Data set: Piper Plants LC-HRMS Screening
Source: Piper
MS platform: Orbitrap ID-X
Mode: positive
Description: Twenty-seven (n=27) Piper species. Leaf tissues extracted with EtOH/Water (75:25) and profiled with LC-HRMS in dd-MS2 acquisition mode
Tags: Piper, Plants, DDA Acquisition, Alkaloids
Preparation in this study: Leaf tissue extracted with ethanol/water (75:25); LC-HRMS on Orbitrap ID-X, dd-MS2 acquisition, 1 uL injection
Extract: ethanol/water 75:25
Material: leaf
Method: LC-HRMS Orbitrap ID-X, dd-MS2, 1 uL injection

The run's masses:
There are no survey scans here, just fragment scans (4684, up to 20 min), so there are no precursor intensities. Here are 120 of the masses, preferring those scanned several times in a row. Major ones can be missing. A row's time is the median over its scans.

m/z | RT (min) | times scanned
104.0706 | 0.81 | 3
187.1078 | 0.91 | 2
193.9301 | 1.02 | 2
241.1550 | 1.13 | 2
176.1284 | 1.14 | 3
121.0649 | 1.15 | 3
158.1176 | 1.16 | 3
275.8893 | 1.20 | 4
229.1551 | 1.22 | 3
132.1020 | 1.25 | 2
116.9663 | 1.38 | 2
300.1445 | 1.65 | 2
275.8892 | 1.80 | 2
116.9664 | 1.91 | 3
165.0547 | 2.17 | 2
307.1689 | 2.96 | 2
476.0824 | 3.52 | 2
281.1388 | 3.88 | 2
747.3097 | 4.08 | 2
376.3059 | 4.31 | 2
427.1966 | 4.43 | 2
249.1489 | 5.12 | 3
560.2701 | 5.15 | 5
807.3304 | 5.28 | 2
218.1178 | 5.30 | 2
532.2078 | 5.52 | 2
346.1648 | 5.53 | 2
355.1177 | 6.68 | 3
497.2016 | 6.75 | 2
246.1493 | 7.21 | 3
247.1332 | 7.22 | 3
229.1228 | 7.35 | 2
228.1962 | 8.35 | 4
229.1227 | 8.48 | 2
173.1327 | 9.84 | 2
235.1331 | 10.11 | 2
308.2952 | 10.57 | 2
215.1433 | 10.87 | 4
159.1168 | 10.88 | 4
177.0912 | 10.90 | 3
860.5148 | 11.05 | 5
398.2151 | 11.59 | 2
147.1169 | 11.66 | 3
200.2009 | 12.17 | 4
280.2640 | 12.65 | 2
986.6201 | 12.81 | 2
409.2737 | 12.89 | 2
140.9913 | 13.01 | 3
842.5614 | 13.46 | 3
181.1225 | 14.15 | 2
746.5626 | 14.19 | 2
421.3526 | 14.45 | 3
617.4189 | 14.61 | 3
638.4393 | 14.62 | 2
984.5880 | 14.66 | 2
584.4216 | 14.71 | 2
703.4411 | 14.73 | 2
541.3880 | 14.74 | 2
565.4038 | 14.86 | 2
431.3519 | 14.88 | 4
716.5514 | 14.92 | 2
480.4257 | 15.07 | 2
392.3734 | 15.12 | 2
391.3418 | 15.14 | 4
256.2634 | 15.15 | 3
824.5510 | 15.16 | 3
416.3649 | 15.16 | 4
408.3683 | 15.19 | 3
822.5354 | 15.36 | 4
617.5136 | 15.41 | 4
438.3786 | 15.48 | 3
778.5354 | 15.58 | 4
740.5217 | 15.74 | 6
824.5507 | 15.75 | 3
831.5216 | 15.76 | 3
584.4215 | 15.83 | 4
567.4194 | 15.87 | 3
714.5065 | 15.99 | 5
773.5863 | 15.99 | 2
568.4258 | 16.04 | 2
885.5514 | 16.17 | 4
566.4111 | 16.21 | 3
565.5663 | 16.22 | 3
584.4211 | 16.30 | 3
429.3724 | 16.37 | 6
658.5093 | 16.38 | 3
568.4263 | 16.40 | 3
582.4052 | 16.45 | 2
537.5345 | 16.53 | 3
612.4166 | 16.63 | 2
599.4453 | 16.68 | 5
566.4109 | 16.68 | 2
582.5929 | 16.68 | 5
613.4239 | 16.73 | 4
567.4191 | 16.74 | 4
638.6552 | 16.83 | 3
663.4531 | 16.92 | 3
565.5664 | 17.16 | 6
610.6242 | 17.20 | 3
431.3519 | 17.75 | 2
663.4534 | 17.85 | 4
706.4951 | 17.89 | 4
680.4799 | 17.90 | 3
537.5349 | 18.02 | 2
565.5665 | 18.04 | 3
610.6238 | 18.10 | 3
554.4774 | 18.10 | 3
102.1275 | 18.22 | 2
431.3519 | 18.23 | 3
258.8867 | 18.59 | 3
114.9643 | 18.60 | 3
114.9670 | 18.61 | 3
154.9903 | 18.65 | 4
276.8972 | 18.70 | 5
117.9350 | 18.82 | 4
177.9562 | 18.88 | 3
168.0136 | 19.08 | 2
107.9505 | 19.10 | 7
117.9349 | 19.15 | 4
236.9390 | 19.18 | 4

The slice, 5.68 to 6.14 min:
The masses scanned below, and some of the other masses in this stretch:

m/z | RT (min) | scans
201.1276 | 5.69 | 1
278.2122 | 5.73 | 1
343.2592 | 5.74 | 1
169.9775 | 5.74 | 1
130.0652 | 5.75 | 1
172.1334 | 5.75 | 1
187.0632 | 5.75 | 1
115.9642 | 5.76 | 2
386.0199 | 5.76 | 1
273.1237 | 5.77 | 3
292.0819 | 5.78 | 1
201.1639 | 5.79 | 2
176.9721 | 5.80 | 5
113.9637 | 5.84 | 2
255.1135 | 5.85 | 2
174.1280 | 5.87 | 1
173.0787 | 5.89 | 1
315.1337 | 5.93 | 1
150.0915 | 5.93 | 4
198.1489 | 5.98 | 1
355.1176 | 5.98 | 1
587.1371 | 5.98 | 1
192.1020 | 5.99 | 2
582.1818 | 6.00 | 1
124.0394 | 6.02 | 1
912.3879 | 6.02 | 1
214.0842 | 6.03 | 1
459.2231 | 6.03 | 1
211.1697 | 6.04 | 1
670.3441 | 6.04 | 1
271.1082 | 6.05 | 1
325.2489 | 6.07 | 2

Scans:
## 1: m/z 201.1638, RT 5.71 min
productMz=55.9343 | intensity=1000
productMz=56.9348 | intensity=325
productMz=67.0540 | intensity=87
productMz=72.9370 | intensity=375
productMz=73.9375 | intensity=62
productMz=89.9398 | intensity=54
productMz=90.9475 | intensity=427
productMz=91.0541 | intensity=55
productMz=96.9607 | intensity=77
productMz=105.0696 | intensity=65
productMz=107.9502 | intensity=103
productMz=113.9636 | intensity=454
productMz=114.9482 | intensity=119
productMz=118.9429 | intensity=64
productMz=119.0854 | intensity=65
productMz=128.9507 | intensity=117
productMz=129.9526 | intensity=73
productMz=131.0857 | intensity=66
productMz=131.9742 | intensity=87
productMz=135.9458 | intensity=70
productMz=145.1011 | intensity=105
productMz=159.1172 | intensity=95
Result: Tentative composition C15H21+. Some main peaks are unassigned, so the spectrum may be mixed.

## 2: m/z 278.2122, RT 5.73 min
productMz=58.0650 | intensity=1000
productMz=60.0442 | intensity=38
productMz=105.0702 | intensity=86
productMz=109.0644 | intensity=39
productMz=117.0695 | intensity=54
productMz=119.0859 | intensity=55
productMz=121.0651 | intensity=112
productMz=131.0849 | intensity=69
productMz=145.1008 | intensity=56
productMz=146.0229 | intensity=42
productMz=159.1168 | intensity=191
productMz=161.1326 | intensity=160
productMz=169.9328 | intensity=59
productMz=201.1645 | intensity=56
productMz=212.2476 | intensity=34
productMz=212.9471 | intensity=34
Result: Composition C17H28NO2+; not identified further.
Fragment ions:
  58.0650 C3H8N+
  105.0702 C8H9+
  117.0695 C9H9+
  119.0859 C9H11+
  121.0651 C8H9O+
  131.0849 C10H11+
  145.1008 C11H13+
  159.1168 C12H15+
  161.1326 C12H17+
Chance of each structure for C17H27NO2 [M+H]+:
  CC1CCCC2(C)CC3OC(=O)C(CN(C)C)C3C=C12: 0.35
  CC1=CC2OC(=O)C(CN(C)C)C2CCC(C)=CCC1: 0.05
  C=C1CCCC2(C)CC3OC(=O)C(CNCC)C3CC12 (in silico): 0.03
  other: 0.57

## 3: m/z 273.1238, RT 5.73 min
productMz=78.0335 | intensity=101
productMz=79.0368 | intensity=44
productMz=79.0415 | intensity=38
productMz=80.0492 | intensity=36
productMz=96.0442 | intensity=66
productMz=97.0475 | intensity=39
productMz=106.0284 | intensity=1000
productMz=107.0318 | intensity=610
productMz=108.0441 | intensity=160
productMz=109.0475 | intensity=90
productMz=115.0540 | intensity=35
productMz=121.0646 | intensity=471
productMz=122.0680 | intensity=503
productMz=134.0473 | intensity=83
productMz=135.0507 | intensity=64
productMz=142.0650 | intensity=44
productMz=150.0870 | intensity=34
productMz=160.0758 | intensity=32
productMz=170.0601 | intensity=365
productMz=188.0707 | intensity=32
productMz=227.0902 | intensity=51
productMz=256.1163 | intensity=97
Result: [M+H]+ of C15H16N2O3; a weak lead is COc1ccc(C(O)CNC(=O)c2cccnc2)cc1 or something close to it.
Fragment ions:
  78.0335 C5H4N+
  96.0442 C5H6NO+
  106.0284 C6H4NO+
  108.0441 C6H6NO+
  121.0646 C8H9O+
  142.0650 C10H8N+
  170.0601 C11H8NO+
Chance of each structure for C15H16N2O3 [M+H]+:
  COc1ccc(C(O)CNC(=O)c2cccnc2)cc1: 0.35
  other: 0.65

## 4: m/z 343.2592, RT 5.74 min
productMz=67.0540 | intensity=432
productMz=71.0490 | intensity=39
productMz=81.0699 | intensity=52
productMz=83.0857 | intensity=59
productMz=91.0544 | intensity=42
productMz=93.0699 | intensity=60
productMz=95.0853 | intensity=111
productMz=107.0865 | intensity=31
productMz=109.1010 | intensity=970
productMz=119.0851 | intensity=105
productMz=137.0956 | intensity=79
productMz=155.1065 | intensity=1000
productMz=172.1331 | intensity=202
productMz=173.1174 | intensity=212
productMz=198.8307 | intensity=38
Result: Tentative composition C18H35N2O4+.
Fragment ions:
  67.0540 C5H7+
  81.0699 C6H9+
  83.0857 C6H11+
  91.0544 C7H7+
  93.0699 C7H9+
  95.0853 C7H11+
  109.1010 C8H13+
  119.0851 C9H11+
  137.0956 C9H13O+
  155.1065 C9H15O2+
  172.1331 C9H18NO2+
  173.1174 C9H17O3+

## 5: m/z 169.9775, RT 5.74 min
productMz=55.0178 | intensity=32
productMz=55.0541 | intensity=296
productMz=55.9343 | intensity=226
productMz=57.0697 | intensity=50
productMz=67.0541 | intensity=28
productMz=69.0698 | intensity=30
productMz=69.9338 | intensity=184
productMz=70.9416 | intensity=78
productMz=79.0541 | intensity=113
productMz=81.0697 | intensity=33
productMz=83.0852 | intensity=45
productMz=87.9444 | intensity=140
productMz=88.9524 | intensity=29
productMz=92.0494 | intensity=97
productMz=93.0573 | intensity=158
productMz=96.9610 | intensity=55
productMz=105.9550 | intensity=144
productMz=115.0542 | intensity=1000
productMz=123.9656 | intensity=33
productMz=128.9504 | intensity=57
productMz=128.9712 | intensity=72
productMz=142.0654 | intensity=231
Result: Reads as inorganic or metal-containing ion. A better scan would help confirm this.

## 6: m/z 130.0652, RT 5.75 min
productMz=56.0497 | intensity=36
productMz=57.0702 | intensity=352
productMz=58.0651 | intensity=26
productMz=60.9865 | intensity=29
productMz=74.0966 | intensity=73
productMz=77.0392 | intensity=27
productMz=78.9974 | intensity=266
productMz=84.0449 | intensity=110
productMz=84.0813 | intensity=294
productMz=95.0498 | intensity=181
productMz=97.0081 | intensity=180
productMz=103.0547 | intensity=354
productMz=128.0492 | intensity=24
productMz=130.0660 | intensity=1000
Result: Composition C9H8N+; not identified further. Some main peaks are unassigned, so the spectrum may be mixed.

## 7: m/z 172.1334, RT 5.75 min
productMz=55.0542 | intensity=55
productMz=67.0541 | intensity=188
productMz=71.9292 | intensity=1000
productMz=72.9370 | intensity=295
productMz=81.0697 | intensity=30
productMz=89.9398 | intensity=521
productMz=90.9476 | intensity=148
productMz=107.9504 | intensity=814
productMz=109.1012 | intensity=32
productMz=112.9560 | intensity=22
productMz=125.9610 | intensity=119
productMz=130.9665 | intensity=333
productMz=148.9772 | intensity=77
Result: Tentative composition C9H18NO2+. The call may need more than this one scan. Some main peaks are unassigned, so the spectrum may be mixed.

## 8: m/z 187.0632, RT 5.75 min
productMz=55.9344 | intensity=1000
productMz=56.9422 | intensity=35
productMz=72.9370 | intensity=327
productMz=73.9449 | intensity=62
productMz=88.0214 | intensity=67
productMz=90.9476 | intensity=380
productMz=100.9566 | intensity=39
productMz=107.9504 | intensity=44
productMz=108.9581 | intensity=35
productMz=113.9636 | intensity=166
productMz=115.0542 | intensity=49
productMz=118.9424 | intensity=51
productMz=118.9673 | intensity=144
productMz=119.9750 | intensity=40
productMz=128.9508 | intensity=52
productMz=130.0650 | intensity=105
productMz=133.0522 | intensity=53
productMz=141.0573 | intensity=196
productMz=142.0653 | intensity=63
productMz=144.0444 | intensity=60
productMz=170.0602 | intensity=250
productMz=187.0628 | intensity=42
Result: Losses from the precursor: CH2O2 to 141.0573. Small ions: 142.0653 C10H8N+, 130.0650 C9H8N+. No formula scored well. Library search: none.

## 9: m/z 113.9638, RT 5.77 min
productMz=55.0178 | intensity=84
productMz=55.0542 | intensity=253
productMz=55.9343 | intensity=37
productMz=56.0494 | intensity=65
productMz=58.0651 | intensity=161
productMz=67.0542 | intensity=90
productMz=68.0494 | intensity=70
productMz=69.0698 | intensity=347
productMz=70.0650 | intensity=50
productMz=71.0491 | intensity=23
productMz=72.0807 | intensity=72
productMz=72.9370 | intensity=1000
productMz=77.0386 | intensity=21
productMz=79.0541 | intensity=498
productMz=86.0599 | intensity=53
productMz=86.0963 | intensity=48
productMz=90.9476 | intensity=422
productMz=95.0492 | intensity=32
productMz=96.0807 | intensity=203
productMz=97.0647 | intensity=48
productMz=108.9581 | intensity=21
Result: Reads as iron adduct ion (FeC2H4NO+). A better scan would help confirm this.

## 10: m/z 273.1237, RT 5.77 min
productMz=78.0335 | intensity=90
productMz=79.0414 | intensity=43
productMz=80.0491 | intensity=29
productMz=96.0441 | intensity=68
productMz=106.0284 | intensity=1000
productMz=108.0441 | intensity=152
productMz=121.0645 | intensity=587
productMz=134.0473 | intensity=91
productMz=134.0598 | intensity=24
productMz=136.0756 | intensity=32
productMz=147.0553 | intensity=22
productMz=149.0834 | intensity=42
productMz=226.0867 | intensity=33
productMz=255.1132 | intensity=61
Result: [M+H]+ of C15H16N2O3; a weak lead is COc1ccc(C(O)CNC(=O)c2cccnc2)cc1 or something close to it. Likely class: Pyridines and derivatives.
Fragment ions:
  78.0335 C5H4N+
  96.0441 C5H6NO+
  106.0284 C6H4NO+
  108.0441 C6H6NO+
  121.0645 C8H9O+
  255.1132 C15H15N2O2+ (H2O lost)
Chance of each structure for C15H16N2O3 [M+H]+:
  COc1ccc(C(O)CNC(=O)c2cccnc2)cc1: 0.33
  other: 0.67

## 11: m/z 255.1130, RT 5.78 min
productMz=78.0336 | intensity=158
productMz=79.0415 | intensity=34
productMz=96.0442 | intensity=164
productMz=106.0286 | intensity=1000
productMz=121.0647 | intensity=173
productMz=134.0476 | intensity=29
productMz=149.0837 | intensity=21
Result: [M+H-H2O]+ of C15H16N2O3; best candidate, uncertain: COc1ccc(C(O)CNC(=O)c2cccnc2)cc1.
Fragment ions:
  78.0336 C5H4N+
  96.0442 C5H6NO+
  106.0286 C6H4NO+
  121.0647 C8H9O+
Chance of each structure:
  COc1ccc(C(O)CNC(=O)c2cccnc2)cc1 as [M+H-H2O]+: 0.51
  N-[(Z)-2-(4-methoxyphenyl)ethenyl]pyridine-3-carboxamide, COc1ccc(C=CNC(=O)c2cccnc2)cc1 as [M+H]+: 0.07
  other: 0.42

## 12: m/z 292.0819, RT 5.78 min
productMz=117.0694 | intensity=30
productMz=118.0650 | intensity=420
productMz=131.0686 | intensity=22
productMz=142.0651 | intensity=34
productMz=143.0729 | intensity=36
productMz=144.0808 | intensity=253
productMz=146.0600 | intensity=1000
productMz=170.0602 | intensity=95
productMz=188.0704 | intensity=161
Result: Ion C14H14NO6+, likely [M+H]+ of C14H13NO6; structure open. Likely class: Indoles and derivatives.
Fragment ions:
  118.0650 C8H8N+
  144.0808 C10H10N+
  146.0600 C9H8NO+
  170.0602 C11H8NO+
  188.0704 C11H10NO2+

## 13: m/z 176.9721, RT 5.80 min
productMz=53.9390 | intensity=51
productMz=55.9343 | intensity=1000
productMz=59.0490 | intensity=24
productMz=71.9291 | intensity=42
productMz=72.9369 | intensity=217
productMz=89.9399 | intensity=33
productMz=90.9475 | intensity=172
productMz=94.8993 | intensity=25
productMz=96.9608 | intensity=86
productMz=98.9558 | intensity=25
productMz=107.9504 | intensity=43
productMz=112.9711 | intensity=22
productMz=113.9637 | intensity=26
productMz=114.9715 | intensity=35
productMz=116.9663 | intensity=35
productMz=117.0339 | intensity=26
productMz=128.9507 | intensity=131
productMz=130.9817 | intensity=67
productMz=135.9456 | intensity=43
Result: Reads as inorganic or metal-containing ion.

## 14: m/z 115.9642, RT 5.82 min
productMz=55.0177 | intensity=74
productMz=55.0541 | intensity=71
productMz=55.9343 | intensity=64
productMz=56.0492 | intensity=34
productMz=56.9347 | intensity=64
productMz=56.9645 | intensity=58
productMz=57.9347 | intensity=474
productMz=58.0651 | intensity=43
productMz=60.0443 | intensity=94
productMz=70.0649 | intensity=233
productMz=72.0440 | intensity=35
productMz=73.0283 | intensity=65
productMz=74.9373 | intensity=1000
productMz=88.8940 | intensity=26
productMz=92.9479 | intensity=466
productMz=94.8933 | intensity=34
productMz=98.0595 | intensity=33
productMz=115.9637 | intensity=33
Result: Reads as nickel adduct ion (NiC2H4NO+).

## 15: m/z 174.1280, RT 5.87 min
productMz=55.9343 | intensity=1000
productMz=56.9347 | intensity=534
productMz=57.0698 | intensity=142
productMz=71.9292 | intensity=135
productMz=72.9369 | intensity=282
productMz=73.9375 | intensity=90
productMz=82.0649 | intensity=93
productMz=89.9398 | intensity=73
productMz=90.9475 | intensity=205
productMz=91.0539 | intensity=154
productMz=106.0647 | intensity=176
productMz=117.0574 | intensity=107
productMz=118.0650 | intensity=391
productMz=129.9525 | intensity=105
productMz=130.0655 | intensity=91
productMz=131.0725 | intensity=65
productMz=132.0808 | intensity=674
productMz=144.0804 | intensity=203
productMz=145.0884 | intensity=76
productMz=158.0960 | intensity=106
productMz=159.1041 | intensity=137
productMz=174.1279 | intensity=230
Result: Ion C12H16N+, likely [M+H]+ of C12H15N; structure open.

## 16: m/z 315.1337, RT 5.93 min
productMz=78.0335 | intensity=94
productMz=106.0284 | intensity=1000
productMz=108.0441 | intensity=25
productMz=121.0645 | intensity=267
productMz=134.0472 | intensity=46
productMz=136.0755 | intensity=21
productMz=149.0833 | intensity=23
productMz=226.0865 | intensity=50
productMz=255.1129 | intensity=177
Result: Ion C17H19N2O4+, likely [M+H]+ of C17H18N2O4; structure open.
Fragment ions:
  78.0335 C5H4N+
  106.0284 C6H4NO+
  121.0645 C8H9O+
  226.0865 C14H12NO2+ (C3H7NO2 lost)
  255.1129 C15H15N2O2+ (C2H4O2 lost)

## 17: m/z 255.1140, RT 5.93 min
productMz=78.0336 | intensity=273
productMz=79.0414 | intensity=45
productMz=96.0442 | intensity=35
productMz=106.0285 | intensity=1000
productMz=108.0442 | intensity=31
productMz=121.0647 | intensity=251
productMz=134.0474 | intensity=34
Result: [M+H-H2O]+ of C15H16N2O3; best candidate, uncertain: COc1ccc(C(O)CNC(=O)c2cccnc2)cc1.
Fragment ions:
  78.0336 C5H4N+
  106.0285 C6H4NO+
  121.0647 C8H9O+
Chance of each structure:
  COc1ccc(C(O)CNC(=O)c2cccnc2)cc1 as [M+H-H2O]+: 0.51
  N-[(Z)-2-(4-methoxyphenyl)ethenyl]pyridine-3-carboxamide, COc1ccc(C=CNC(=O)c2cccnc2)cc1 as [M+H]+: 0.07
  other: 0.42

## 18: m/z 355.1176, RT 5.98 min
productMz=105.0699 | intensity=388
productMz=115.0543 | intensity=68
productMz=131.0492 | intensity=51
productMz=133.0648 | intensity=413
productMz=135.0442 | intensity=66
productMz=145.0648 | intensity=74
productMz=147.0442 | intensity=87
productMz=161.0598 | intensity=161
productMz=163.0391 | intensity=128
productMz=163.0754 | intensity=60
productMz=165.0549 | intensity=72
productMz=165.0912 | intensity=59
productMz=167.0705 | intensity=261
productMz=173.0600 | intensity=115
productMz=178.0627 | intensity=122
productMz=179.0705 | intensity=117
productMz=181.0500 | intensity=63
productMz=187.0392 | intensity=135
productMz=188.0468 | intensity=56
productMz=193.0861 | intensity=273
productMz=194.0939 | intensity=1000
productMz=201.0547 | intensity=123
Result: Composition C20H19O6+; not identified further.
Fragment ions:
  105.0699 C8H9+
  115.0543 C9H7+
  131.0492 C9H7O+
  133.0648 C9H9O+
  135.0442 C8H7O2+
  145.0648 C10H9O+
  147.0442 C9H7O2+
  161.0598 C10H9O2+
  163.0391 C9H7O3+
  163.0754 C10H11O2+
  165.0549 C9H9O3+
  165.0912 C10H13O2+
  167.0705 C9H11O3+
  173.0600 C11H9O2+
  178.0627 C10H10O3+•
  179.0705 C10H11O3+
  181.0500 C9H9O4+
  187.0392 C11H7O3+
  193.0861 C11H13O3+
  194.0939 C11H14O3+•
  201.0547 C12H9O3+

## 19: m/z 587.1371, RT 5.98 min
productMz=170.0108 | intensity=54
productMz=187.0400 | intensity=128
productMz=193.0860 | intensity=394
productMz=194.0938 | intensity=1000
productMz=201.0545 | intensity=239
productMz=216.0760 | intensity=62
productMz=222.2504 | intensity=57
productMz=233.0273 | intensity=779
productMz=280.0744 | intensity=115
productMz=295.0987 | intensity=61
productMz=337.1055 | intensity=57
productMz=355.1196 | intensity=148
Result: Tentative composition C26H28NaO14+.
Fragment ions:
  193.0860 C11H13O3+
  194.0938 C11H14O3+•
  201.0545 C12H9O3+
  233.0273 C6H10NaO8+
  337.1055 C20H17O5+

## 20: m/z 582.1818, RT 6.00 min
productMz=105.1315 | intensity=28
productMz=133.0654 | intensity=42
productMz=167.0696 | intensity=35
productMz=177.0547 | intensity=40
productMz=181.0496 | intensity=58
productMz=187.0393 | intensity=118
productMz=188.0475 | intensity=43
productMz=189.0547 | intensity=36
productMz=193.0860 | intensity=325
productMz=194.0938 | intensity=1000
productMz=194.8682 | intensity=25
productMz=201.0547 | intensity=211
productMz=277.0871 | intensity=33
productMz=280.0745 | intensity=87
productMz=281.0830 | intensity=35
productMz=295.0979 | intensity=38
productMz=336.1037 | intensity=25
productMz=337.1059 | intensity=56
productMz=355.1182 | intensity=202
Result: Tentative composition C26H32NO14+.
Fragment ions:
  133.0654 C9H9O+
  181.0496 C9H9O4+
  187.0393 C11H7O3+
  193.0860 C11H13O3+
  194.0938 C11H14O3+•
  201.0547 C12H9O3+
  337.1059 C20H17O5+
  355.1182 C20H19O6+

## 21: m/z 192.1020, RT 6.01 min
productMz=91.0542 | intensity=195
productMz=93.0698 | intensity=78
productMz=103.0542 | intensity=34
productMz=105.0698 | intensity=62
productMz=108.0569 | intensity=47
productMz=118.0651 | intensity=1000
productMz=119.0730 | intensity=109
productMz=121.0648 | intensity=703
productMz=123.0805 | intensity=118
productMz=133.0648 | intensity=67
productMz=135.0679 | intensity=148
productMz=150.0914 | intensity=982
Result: Composition C11H14NO2+; not identified further.
Fragment ions:
  91.0542 C7H7+
  93.0698 C7H9+ (C4H5NO2 lost)
  105.0698 C8H9+ (C3H5NO2 lost)
  118.0651 C8H8N+ (C3H6O2 lost)
  119.0730 C8H9N+•
  121.0648 C8H9O+ (C3H5NO lost)
  123.0805 C8H11O+ (C3H3NO lost)
  133.0648 C9H9O+ (C2H5NO lost)
  135.0679 C8H9NO+•
  150.0914 C9H12NO+ (C2H2O lost)

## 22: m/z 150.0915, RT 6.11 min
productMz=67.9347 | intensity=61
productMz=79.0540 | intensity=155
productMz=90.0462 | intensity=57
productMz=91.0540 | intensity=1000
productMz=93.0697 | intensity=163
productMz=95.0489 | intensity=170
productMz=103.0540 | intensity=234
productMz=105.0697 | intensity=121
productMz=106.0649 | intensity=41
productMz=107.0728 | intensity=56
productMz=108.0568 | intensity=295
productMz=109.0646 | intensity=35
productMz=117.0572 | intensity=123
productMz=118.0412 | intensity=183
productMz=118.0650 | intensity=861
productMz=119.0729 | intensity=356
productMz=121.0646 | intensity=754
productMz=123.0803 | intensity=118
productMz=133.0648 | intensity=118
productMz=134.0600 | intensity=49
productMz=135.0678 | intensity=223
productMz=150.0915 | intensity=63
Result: Composition C9H12NO+; not identified further.
Fragment ions:
  79.0540 C6H7+ (C3H5NO lost)
  91.0540 C7H7+ (C2H5NO lost)
  93.0697 C7H9+ (C2H3NO lost)
  95.0489 C6H7O+ (C3H5N lost)
  103.0540 C8H7+ (CH5NO lost)
  105.0697 C8H9+ (CH3NO lost)
  106.0649 C7H8N+ (C2H4O lost)
  108.0568 C7H8O+•
  117.0572 C8H7N+•
  118.0412 C8H6O+•
  118.0650 C8H8N+ (CH4O lost)
  119.0729 C8H9N+•
  121.0646 C8H9O+ (CH3N lost)
  123.0803 C8H11O+ (HCN lost)
  133.0648 C9H9O+ (NH3 lost)
  134.0600 C8H8NO+ (CH4 lost)
  135.0678 C8H9NO+•
  150.0915 C9H12NO+ precursor

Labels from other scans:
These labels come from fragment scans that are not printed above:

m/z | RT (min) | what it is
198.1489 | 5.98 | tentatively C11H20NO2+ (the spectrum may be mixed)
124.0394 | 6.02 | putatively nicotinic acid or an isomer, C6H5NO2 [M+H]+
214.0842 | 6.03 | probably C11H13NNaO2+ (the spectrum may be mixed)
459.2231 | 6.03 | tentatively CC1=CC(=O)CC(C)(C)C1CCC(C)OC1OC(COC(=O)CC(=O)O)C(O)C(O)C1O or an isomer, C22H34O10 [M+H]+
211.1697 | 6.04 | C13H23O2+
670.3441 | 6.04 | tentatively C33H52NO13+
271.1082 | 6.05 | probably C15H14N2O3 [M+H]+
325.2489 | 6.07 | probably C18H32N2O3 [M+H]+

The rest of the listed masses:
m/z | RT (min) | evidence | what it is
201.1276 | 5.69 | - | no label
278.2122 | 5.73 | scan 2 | C17H28NO2+
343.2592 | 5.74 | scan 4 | tentatively C18H35N2O4+
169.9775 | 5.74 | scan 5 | probably an inorganic or metal-containing ion
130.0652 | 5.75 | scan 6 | probably C9H8N+ (the spectrum may be mixed)
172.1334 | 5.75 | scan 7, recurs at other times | tentatively C9H18NO2+ (the spectrum may be mixed) (perhaps background, or a peak's tail)
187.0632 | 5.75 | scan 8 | no label
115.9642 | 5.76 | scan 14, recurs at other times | probably a nickel adduct ion (perhaps background, or a peak's tail)
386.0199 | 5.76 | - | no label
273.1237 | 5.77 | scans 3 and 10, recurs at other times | tentatively COc1ccc(C(O)CNC(=O)c2cccnc2)cc1 or an isomer, C15H16N2O3 [M+H]+ (perhaps background, or a peak's tail)
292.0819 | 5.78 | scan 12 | probably C14H13NO6 [M+H]+
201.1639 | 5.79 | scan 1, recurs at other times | tentatively C15H21+ (the spectrum may be mixed) (perhaps background, or a peak's tail)
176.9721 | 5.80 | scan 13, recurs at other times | probably an inorganic or metal-containing ion (perhaps background, or a peak's tail)
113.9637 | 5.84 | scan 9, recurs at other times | probably an iron adduct ion (perhaps background, or a peak's tail)
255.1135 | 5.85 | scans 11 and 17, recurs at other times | tentatively COc1ccc(C(O)CNC(=O)c2cccnc2)cc1, C15H16N2O3 [M+H-H2O]+ (perhaps background, or a peak's tail)
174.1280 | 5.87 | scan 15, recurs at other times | probably C12H15N [M+H]+ (perhaps background, or a peak's tail)
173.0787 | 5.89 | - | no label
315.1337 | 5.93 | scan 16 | probably C17H18N2O4 [M+H]+
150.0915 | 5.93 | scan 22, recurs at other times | C9H12NO+ (perhaps background, or a peak's tail)
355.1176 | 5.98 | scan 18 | C20H19O6+
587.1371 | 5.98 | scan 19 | tentatively C26H28NaO14+
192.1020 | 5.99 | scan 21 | C11H14NO2+
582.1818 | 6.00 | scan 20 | tentatively C26H32NO14+
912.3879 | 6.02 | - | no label